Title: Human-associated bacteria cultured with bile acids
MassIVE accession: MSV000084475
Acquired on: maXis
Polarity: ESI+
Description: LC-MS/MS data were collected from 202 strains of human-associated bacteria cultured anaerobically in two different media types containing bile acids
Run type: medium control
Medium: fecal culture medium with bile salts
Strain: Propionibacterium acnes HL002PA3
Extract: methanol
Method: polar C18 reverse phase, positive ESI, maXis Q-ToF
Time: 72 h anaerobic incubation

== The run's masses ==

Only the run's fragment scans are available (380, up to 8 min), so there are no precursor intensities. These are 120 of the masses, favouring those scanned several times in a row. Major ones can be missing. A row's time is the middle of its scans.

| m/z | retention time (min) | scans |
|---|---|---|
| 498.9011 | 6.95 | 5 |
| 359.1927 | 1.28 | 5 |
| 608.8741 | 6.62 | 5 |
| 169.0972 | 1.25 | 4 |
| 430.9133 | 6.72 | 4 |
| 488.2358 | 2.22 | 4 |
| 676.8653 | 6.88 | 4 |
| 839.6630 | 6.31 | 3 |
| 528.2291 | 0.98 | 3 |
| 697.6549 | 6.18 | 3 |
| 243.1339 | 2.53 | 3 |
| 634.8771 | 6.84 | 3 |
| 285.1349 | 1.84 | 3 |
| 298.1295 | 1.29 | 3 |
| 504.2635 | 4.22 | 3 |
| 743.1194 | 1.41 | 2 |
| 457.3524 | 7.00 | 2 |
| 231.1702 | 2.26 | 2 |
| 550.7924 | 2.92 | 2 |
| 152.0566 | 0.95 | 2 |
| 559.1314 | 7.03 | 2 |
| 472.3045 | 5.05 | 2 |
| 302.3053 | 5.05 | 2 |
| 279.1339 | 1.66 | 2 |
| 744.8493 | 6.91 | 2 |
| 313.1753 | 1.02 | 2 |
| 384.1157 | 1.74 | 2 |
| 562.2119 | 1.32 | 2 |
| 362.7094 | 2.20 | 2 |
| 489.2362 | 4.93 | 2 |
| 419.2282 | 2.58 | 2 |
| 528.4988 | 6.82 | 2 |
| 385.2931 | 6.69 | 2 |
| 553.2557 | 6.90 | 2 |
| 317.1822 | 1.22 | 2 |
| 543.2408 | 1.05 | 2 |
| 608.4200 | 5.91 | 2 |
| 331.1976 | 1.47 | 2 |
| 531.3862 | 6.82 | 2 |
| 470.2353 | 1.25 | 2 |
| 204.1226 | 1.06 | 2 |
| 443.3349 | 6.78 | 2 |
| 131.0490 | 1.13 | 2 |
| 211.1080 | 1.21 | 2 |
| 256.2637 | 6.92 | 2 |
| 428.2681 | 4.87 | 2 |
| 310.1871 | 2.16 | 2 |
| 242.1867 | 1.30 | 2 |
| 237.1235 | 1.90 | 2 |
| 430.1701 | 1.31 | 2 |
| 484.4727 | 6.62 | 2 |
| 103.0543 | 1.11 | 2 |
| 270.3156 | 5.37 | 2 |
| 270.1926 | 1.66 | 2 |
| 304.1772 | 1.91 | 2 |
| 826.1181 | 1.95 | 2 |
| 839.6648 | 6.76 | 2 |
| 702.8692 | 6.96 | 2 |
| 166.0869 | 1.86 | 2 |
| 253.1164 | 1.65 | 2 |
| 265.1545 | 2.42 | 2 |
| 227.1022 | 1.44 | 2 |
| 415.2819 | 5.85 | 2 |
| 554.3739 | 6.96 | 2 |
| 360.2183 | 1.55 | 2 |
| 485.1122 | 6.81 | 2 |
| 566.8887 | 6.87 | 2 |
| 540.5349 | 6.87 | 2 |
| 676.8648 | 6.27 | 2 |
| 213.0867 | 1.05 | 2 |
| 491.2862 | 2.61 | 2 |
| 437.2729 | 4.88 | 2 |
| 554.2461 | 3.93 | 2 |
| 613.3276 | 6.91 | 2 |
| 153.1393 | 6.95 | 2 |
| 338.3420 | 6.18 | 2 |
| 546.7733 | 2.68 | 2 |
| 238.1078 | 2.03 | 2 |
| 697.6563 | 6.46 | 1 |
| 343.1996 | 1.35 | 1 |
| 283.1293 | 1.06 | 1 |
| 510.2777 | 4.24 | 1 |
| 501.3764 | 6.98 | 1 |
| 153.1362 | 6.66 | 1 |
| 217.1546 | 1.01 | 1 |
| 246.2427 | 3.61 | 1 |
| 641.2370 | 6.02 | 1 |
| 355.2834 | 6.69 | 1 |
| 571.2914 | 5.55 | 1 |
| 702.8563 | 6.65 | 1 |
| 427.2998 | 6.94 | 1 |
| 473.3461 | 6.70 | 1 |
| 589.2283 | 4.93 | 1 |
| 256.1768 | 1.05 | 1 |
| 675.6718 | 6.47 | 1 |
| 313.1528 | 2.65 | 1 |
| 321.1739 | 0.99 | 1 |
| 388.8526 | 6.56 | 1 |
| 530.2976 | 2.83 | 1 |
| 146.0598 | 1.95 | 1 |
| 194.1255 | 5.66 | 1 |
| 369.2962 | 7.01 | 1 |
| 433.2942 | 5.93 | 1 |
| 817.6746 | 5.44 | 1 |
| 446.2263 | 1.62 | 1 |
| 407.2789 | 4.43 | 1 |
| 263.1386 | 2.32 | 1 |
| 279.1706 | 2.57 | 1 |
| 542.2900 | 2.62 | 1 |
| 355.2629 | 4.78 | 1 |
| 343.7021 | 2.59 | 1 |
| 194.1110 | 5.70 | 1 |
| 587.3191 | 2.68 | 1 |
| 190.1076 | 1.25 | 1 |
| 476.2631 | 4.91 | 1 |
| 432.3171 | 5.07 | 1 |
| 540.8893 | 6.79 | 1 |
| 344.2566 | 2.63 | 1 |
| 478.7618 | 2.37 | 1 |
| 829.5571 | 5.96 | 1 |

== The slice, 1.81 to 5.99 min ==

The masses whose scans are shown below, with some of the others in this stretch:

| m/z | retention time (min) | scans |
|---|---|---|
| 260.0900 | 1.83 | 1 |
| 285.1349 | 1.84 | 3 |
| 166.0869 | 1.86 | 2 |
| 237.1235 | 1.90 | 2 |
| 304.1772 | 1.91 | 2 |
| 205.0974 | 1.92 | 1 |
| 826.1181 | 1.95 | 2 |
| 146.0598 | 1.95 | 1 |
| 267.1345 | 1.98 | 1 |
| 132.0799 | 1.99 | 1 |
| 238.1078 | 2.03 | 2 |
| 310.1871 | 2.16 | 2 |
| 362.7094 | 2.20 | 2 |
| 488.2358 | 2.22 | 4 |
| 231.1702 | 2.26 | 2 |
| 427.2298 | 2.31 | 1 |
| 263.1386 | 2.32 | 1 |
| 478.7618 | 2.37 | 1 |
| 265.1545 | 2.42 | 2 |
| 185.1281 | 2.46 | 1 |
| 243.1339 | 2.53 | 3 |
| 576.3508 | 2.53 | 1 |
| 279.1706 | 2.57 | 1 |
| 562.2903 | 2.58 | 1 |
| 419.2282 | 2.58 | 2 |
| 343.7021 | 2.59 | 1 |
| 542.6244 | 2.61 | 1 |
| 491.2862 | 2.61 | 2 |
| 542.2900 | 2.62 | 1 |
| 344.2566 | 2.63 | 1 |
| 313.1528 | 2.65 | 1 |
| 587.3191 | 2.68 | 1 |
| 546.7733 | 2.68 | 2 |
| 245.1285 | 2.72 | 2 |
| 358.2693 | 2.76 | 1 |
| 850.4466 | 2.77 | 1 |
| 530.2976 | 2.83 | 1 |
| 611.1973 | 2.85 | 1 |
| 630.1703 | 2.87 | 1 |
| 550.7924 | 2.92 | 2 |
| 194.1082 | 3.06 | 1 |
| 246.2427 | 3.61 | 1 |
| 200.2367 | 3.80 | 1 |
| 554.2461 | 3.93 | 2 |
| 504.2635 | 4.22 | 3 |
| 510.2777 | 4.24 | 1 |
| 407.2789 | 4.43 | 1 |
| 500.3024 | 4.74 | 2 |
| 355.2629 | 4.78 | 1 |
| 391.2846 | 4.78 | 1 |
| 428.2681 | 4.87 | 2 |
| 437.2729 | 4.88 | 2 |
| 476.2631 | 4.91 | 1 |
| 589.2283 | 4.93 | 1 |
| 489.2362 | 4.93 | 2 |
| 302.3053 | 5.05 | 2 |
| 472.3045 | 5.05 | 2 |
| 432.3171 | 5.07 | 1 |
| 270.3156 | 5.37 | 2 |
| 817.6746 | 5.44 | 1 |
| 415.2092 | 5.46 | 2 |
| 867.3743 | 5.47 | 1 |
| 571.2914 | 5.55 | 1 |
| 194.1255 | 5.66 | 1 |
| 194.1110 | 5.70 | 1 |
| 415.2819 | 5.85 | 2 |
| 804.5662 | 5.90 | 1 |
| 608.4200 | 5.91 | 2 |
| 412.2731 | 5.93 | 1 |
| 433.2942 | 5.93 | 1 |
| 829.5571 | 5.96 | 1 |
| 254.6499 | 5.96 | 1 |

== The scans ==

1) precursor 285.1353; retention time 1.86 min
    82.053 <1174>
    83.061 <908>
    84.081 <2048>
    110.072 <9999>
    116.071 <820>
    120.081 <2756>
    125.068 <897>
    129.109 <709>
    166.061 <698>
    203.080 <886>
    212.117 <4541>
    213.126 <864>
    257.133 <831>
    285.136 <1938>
Best ion formula, uncertain: C15H17N4O2+.
Fragment ions:
- 84.081 = C5H10N+
- 116.071 = C5H10NO2+
- 120.081 = C8H10N+
- 166.061 = C7H8N3O2+
- 212.117 = C13H14N3+
- 285.136 = C15H17N4O2+ (precursor)
Chance of each structure for C15H16N4O2 [M+H]+:
- CYCLO(-HIS-PHE), O=C1NC(Cc2cnc[nH]2)C(=O)NC1Cc1ccccc1: 39%
- other: 61%

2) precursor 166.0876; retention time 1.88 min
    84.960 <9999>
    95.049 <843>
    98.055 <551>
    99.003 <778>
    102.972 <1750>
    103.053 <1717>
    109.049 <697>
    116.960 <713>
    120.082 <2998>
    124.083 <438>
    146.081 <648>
Mass differences fit CH2O2 to 120.082. Fragments with one fitting formula: 146.081 C6H12NO3+, 120.082 C8H10N+. Often a marker: 120.082 (phenylalanine immonium); isomers are possible.

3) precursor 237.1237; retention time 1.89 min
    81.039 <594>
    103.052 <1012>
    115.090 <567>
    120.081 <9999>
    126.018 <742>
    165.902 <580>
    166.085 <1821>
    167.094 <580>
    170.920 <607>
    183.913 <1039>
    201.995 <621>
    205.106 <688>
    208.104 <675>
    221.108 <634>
Ion C12H17N2O3+, likely [M+H]+ of C12H16N2O3; structure open. Likely class: Carboxylic acids and derivatives.
Fragment ions:
- 120.081 = C8H10N+
- 126.018 = C5H4NO3+
Chance of each structure for C12H16N2O3 [M+H]+:
- beta-Ala-Phe, NCCC(=O)NC(Cc1ccccc1)C(=O)O: 18%
- Ala-phe, CC(N)C(=O)NC(Cc1ccccc1)C(=O)O: 11%
- 2-(ethylcarbamoylamino)-3-phenylpropanoic acid, CCNC(=O)NC(Cc1ccccc1)C(=O)O: 4%
- other: 67%

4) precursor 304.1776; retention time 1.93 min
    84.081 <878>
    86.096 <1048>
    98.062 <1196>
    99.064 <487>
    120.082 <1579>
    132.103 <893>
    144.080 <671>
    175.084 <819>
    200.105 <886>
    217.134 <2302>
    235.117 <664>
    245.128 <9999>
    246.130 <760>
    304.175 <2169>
Likely N=C(N)NCCCC1NC(=O)C(Cc2ccccc2)NC1=O or a close isomer (C15H21N5O2, [M+H]+). Likely class: Carboxylic acids and derivatives.
Fragment ions:
- 84.081 = C5H10N+
- 86.096 = C5H12N+
- 120.082 = C8H10N+
- 132.103 = C6H14NO2+
- 217.134 = C13H17N2O+
- 245.128 = C14H17N2O2+
- 304.175 = C15H22N5O2+ (precursor)

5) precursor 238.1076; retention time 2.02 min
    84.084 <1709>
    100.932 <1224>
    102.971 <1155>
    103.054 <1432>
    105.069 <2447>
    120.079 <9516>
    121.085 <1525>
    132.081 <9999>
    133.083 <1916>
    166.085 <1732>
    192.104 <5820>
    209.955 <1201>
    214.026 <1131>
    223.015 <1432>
Ion formula C12H16NO4+; adduct and structure open. This scan alone may not settle the call.

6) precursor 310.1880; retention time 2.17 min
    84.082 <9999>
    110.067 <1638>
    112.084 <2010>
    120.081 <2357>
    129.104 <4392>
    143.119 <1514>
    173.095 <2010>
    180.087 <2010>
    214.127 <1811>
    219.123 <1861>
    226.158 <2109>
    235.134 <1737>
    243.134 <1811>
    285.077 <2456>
Mass differences fit C3H9NO2 to 219.123. Fragments with one fitting formula: 143.119 C7H15N2O+, 120.081 C8H10N+. Often a marker: 120.081 (phenylalanine immonium); isomers are possible.

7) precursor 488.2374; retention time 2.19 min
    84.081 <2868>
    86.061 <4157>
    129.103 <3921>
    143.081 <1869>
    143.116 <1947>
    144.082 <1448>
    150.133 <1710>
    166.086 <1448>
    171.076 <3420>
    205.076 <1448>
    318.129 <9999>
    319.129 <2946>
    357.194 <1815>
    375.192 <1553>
Best ion formula, uncertain: C20H34N5O9+. This scan alone may not settle the call.
Fragment ions:
- 84.081 = C5H10N+
- 86.061 = C4H8NO+
- 129.103 = C6H13N2O+
- 143.081 = C6H11N2O2+
- 166.086 = C9H12NO2+
- 171.076 = C7H11N2O3+
- 205.076 = C14H9N2+
- 318.129 = C12H20N3O7+
- 357.194 = C19H25N4O3+
Chance of each structure for C20H33N5O9 [M+H]+:
- CC(C)CC(NC(=O)CN)C(=O)N1CC(O)CC1C(=O)NCC(=O)NC(CCC(=O)O)C(=O)O: 28%
- other: 72%

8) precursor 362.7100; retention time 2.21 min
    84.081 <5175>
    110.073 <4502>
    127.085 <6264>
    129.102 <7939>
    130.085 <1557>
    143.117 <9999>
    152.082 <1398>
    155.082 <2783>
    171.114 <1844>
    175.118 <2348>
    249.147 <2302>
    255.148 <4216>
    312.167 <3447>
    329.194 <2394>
Fragments with one fitting formula: 84.081 C5H10N+. Often a marker: 84.081 (lysine or pipecolate immonium); isomers are possible.

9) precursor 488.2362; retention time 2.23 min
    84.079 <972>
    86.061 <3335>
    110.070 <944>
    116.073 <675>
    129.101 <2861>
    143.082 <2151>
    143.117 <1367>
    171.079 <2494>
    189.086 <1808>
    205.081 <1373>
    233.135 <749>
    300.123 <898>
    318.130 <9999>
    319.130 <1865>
Ion C20H34N5O9+, likely [M+H]+ of C20H33N5O9; structure open.
Fragment ions:
- 86.061 = C4H8NO+
- 143.082 = C6H11N2O2+
- 171.079 = C10H9N3+•
- 205.081 = C7H13N2O5+
- 300.123 = C17H18NO4+
- 318.130 = C12H20N3O7+
Chance of each structure for C20H33N5O9 [M+H]+:
- CC(C)CC(NC(=O)CN)C(=O)N1CC(O)CC1C(=O)NCC(=O)NC(CCC(=O)O)C(=O)O: 25%
- CCC(C)C(NC(=O)CN)C(=O)N1CC(O)CC1C(=O)NCC(=O)NC(CCC(=O)O)C(=O)O (in silico): 3%
- other: 72%

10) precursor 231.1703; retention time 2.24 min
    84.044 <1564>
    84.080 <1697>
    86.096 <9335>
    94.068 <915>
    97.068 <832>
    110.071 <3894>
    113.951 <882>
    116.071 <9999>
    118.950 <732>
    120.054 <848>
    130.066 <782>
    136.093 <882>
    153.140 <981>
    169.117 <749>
Ion C11H23N2O3+, likely [M+H]+ of C11H22N2O3; structure open. Likely class: Carboxylic acids and derivatives.
Fragment ions:
- 84.044 = C4H6NO+
- 84.080 = C5H10N+
- 86.096 = C5H12N+
- 116.071 = C5H10NO2+

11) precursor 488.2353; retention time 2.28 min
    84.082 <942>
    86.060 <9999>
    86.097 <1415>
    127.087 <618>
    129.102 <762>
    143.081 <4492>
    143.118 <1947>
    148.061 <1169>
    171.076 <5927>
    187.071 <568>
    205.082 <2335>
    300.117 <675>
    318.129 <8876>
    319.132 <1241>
Tentatively CC(C)CC(NC(=O)CN)C(=O)N1CC(O)CC1C(=O)NCC(=O)NC(CCC(=O)O)C(=O)O or a related isomer (C20H33N5O9, [M+H]+).
Fragment ions:
- 86.060 = C4H8NO+
- 86.097 = C5H12N+
- 127.087 = C6H11N2O+
- 129.102 = C6H13N2O+
- 143.081 = C6H11N2O2+
- 143.118 = C7H15N2O+
- 148.061 = C5H10NO4+
- 171.076 = C7H11N2O3+
- 187.071 = C7H11N2O4+
- 205.082 = C7H13N2O5+
- 318.129 = C12H20N3O7+
Chance of each structure for C20H33N5O9 [M+H]+:
- CC(C)CC(NC(=O)CN)C(=O)N1CC(O)CC1C(=O)NCC(=O)NC(CCC(=O)O)C(=O)O: 41%
- CCC(C)C(NC(=O)CN)C(=O)N1CC(O)CC1C(=O)NCC(=O)NC(CCC(=O)O)C(=O)O (in silico): 4%
- other: 55%

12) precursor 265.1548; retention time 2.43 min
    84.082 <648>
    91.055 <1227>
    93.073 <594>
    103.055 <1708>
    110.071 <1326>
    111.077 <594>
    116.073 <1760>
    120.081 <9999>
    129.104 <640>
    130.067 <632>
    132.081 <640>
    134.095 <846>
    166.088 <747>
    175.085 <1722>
Ion C14H21N2O3+, likely [M+H]+ of C14H20N2O3; structure open. Likely class: Carboxylic acids and derivatives.
Fragment ions:
- 91.055 = C7H7+
- 120.081 = C8H10N+
- 132.081 = C9H10N+

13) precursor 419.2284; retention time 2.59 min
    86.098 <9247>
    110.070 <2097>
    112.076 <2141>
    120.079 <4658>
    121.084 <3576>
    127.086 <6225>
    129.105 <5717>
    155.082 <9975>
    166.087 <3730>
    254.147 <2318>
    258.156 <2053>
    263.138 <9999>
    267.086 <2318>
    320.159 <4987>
Best ion formula, uncertain: C21H31N4O5+.
Fragment ions:
- 110.070 = C5H8N3+
- 112.076 = C6H10NO+
- 127.086 = C6H11N2O+
- 155.082 = C7H11N2O2+
- 166.087 = C9H12NO2+
- 263.138 = C14H19N2O3+
- 267.086 = C11H13N3O5+•
- 320.159 = C16H22N3O4+

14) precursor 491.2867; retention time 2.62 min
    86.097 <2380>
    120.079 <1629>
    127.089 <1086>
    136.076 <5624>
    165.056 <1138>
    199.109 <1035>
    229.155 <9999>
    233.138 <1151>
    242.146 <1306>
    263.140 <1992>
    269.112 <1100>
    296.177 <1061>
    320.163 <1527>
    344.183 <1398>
Best ion formula, uncertain: C25H39N4O6+.
Fragment ions:
- 86.097 = C5H12N+
- 136.076 = C8H10NO+
- 229.155 = C11H21N2O3+
- 233.138 = C11H21O5+
- 263.140 = C14H19N2O3+
- 269.112 = C12H17N2O5+
- 320.163 = C18H24O5+•
- 344.183 = C15H26N3O6+
Chance of each structure for C25H38N4O6 [M+H]+:
- tyrosyl-l-valyl-l-prolyl-l-leucine, CC(C)CC(NC(=O)C1CCCN1C(=O)C(NC(=O)C(N)Cc1ccc(O)cc1)C(C)C)C(=O)O: 32%
- CCC(C)C(NC(=O)C1CCCN1C(=O)C(NC(=O)C(N)Cc1ccc(O)cc1)C(C)C)C(=O)O (in silico): 3%
- other: 65%

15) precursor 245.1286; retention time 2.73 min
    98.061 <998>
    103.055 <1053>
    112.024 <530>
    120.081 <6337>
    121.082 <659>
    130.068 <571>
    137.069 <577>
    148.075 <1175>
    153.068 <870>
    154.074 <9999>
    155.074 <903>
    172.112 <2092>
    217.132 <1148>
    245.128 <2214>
Likely cyclo(L-Phe-D-Pro), O=C1NC(Cc2ccccc2)C(=O)N2CCCC12 or a close isomer (C14H16N2O2, [M+H]+). Likely class: Carboxylic acids and derivatives.
Fragment ions:
- 103.055 = C8H7+
- 120.081 = C8H10N+
- 148.075 = C9H10NO+
- 154.074 = C7H10N2O2+•
- 172.112 = C12H14N+
- 245.128 = C14H17N2O2+ (precursor)

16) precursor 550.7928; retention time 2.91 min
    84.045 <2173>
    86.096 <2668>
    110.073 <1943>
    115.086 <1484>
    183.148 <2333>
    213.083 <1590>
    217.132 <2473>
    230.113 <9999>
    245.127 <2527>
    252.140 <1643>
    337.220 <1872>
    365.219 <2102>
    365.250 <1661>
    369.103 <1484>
Fragments with one fitting formula: 115.086 C5H11N2O+, 86.096 C5H12N+, 84.045 C4H6NO+. Often a marker: 86.096 (leucine or isoleucine immonium), 84.045 (glutamate or glutamine fragment); isomers are possible.

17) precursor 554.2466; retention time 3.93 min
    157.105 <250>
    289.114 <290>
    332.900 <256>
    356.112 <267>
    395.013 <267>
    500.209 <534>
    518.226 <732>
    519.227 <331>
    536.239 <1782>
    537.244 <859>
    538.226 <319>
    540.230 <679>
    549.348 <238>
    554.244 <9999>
Mass differences fit 2 H2O to 518.226. Candidate ion formulas, none certain: C27H35F3N3O6+, score 0.11.

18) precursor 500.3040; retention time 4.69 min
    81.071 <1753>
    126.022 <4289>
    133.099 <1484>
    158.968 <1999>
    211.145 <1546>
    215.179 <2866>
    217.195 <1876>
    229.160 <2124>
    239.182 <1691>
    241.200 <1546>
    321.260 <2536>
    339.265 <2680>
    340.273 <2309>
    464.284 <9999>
Tentatively Taurodeoxycholic acid, CC(CCC(=O)NCCS(=O)(=O)O)C1CCC2C3CCC4CC(O)CCC4(C)C3CC(O)C12C or a related isomer (C26H45NO6S, [M+H]+). Likely class: Steroids and steroid derivatives.
Fragment ions:
- 81.071 = C6H9+
- 126.022 = C2H8NO3S+
- 215.179 = C16H23+
- 217.195 = C16H25+
- 239.182 = C15H27S+
- 321.260 = C21H37S+
- 464.284 = C26H42NO4S+
Chance of each structure for C26H45NO6S [M+H]+:
- Taurodeoxycholic acid, CC(CCC(=O)NCCS(=O)(=O)O)C1CCC2C3CCC4CC(O)CCC4(C)C3CC(O)C12C: 26%
- CC(CCC(=O)NCCS(=O)(=O)O)C1CCC2C1C(C)CC1C2C(O)CC2CC(O)CCC21C: 10%
- Taurochenodeoxycholic acid, CC(CCC(=O)NCCS(=O)(=O)O)C1CCC2C3C(O)CC4CC(O)CCC4(C)C3CCC12C: 4%
- other: 60%

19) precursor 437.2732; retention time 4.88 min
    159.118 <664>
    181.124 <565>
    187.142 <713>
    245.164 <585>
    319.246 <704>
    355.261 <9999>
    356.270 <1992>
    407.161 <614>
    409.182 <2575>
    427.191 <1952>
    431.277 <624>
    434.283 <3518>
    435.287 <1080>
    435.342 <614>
Best ion formula, uncertain: C25H41O4S+. This scan alone may not settle the call.
Fragment ions:
- 319.246 = C21H35S+
- 355.261 = C24H35O2+
- 356.270 = C24H36O2+•

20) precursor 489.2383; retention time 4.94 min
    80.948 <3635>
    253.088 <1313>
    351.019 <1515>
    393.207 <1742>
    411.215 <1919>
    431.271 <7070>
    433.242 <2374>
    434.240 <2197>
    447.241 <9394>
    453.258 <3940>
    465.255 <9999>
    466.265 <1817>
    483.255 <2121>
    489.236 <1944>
No annotation.

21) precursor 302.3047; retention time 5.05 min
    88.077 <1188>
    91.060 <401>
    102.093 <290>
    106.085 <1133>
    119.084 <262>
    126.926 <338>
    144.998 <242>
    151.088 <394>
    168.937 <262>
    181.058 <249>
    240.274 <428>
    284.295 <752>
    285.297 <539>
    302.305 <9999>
Ion formula C18H40NO2+; adduct and structure open.

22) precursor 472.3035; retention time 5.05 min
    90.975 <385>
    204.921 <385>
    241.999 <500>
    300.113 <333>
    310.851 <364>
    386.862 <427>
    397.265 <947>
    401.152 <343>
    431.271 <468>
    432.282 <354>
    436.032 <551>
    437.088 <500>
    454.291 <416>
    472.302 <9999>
Best ion formula, uncertain: C26H43NNaO5+.

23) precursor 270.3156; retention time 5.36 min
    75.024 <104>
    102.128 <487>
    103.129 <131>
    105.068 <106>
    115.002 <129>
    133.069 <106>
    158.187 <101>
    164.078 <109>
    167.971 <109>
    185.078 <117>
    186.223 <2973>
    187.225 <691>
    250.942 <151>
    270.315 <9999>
Ion formula C18H40N+; adduct and structure open. This scan alone may not settle the call.

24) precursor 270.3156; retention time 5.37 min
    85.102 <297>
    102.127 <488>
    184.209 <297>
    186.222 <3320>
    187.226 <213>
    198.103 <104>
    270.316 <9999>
Ion formula C18H40N+; adduct and structure open. Likely class: Organonitrogen compounds. This scan alone may not settle the call.
Fragment ions:
- 186.222 = C12H28N+
- 270.316 = C18H40N+ (precursor)

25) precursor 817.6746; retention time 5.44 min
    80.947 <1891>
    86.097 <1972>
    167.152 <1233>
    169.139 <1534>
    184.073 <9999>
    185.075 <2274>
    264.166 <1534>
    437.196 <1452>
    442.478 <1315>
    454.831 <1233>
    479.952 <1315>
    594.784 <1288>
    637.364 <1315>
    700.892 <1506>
Best ion formula, uncertain: C46H94N2O7P+. This scan alone may not settle the call. Some main peaks are unassigned, so the spectrum may be mixed.

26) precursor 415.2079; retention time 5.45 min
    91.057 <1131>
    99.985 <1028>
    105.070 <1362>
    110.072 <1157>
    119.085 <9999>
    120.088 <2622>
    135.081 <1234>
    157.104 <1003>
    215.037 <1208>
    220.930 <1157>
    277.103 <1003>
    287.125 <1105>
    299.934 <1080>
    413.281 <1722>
Likely CC(=O)OC1(C)C(OC(=O)C2(C)OC2C)CCC2(C)CC(=O)C(=C(C)C)CC21 (C22H32O6, [M+Na]+). This scan alone may not settle the call.
Fragment ions:
- 105.070 = C8H9+
- 119.085 = C9H11+
- 135.081 = C9H11O+
- 277.103 = C13H18NaO5+
- 287.125 = C15H20NaO4+
Chance of each structure for C22H32O6 [M+Na]+:
- CC(=O)OC1(C)C(OC(=O)C2(C)OC2C)CCC2(C)CC(=O)C(=C(C)C)CC21: 76%
- other: 24%

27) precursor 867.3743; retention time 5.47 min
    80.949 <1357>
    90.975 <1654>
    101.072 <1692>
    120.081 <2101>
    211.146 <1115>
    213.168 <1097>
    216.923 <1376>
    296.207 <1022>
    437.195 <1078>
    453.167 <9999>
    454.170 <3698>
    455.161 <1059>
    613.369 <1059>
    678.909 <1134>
Fragments with one fitting formula: 120.081 C8H10N+. Often a marker: 120.081 (phenylalanine immonium); isomers are possible.

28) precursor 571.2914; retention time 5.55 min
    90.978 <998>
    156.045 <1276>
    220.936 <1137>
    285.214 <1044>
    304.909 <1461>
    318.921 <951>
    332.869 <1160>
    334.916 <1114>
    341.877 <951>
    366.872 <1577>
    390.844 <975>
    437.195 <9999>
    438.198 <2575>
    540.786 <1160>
Best ion formula, uncertain: C32H43O9+. Some main peaks are unassigned, so the spectrum may be mixed.

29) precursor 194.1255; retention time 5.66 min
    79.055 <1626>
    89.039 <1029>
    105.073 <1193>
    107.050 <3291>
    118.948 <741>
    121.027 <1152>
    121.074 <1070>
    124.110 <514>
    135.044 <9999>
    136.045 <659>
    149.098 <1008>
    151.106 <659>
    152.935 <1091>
Not annotated.

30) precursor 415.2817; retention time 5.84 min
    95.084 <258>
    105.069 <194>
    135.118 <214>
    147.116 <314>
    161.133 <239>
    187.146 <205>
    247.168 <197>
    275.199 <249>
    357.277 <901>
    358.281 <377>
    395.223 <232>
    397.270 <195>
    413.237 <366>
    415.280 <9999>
Likely ChenoDeoxyCholic acid, CC(CCC(=O)O)C1CCC2C3C(O)CC4CC(O)CCC4(C)C3CCC12C or a close isomer (C24H40O4, [M+Na]+). Likely class: Steroids and steroid derivatives.
Fragment ions:
- 105.069 = C8H9+
- 135.118 = C10H15+
- 147.116 = C11H15+
- 161.133 = C12H17+
- 397.270 = C24H38NaO3+
- 415.280 = C24H40NaO4+ (precursor)

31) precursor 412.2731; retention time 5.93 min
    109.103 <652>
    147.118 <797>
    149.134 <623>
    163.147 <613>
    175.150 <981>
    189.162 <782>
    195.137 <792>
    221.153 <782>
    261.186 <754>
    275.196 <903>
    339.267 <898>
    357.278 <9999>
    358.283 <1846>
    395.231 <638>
Fragments with one fitting formula: 163.147 C12H19+.

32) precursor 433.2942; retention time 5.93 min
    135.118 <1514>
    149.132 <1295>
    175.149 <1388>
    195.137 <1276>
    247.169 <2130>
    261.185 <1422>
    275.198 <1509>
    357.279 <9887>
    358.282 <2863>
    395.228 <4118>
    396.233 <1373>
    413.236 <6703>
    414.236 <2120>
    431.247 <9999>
Best ion formula, uncertain: C24H42NaO5+. This ion alone may not settle the call.

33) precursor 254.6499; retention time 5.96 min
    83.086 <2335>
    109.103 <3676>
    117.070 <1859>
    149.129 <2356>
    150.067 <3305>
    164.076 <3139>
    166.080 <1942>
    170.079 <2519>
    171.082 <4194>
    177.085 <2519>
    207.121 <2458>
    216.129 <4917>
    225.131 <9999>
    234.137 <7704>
Unknown.

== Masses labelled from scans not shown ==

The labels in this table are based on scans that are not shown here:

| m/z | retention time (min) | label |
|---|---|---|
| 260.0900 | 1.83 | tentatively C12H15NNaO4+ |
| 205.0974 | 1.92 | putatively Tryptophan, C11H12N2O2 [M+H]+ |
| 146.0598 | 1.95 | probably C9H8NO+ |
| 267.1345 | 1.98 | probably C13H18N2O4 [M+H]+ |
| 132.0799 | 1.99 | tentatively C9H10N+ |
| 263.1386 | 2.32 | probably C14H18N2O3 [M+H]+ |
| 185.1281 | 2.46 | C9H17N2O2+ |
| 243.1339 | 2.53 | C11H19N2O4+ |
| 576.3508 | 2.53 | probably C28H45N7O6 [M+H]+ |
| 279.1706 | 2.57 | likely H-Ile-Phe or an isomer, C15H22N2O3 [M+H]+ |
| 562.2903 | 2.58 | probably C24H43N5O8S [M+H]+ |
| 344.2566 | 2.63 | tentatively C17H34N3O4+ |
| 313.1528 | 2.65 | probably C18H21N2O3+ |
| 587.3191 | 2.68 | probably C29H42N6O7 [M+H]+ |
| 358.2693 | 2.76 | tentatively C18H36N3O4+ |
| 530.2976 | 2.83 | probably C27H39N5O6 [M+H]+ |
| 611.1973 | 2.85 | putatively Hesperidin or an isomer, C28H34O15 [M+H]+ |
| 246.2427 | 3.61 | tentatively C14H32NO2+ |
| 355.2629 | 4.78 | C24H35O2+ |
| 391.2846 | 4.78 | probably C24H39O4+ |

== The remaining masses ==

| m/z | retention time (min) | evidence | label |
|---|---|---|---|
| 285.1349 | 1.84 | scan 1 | tentatively C15H17N4O2+ |
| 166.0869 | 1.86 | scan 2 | unassigned |
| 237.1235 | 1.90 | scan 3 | probably C12H16N2O3 [M+H]+ |
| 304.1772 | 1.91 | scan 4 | likely N=C(N)NCCCC1NC(=O)C(Cc2ccccc2)NC1=O or an isomer, C15H21N5O2 [M+H]+ |
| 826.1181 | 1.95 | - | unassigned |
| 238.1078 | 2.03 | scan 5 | probably C12H16NO4+ |
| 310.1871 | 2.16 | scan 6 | unassigned |
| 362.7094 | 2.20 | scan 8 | unassigned |
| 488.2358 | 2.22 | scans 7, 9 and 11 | tentatively CC(C)CC(NC(=O)CN)C(=O)N1CC(O)CC1C(=O)NCC(=O)NC(CCC(=O)O)C(=O)O or an isomer, C20H33N5O9 [M+H]+ |
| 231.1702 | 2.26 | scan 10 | probably C11H22N2O3 [M+H]+ |
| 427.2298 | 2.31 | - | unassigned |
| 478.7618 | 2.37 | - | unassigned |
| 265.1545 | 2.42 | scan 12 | probably C14H20N2O3 [M+H]+ |
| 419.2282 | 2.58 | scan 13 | tentatively C21H31N4O5+ |
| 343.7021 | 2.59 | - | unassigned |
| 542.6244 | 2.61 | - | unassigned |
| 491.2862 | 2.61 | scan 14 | tentatively C25H39N4O6+ |
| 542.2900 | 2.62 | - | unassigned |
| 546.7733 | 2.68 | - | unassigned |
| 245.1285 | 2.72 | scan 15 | likely cyclo(L-Phe-D-Pro) or an isomer, C14H16N2O2 [M+H]+ |
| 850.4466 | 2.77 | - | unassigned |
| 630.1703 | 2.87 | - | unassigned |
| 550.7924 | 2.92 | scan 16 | unassigned |
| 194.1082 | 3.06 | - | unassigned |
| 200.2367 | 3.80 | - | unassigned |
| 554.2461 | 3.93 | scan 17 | unassigned |
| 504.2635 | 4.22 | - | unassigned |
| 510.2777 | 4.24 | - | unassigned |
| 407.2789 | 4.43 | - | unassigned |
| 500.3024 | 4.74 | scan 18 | tentatively Taurodeoxycholic acid or an isomer, C26H45NO6S [M+H]+ |
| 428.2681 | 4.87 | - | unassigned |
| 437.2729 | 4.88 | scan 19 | tentatively C25H41O4S+ |
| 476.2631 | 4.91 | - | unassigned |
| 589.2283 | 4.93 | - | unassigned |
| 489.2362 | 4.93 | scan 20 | unassigned |
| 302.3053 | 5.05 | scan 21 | probably C18H40NO2+ |
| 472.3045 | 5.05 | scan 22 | tentatively C26H43NNaO5+ |
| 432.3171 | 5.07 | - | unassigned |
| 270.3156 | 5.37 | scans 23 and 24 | probably C18H40N+ |
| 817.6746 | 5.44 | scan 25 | tentatively C46H94N2O7P+ (the spectrum may be mixed) |
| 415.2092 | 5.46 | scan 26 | likely CC(=O)OC1(C)C(OC(=O)C2(C)OC2C)CCC2(C)CC(=O)C(=C(C)C)CC21, C22H32O6 [M+Na]+ |
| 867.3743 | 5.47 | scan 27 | unassigned |
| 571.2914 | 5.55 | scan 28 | tentatively C32H43O9+ (the spectrum may be mixed) |
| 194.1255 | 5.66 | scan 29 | unassigned |
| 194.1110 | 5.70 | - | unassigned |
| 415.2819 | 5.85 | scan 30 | likely ChenoDeoxyCholic acid or an isomer, C24H40O4 [M+Na]+ |
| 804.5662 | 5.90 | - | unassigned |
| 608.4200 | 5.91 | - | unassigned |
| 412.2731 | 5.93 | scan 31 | unassigned |
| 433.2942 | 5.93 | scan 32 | tentatively C24H42NaO5+ |
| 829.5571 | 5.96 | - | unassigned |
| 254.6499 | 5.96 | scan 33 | unassigned |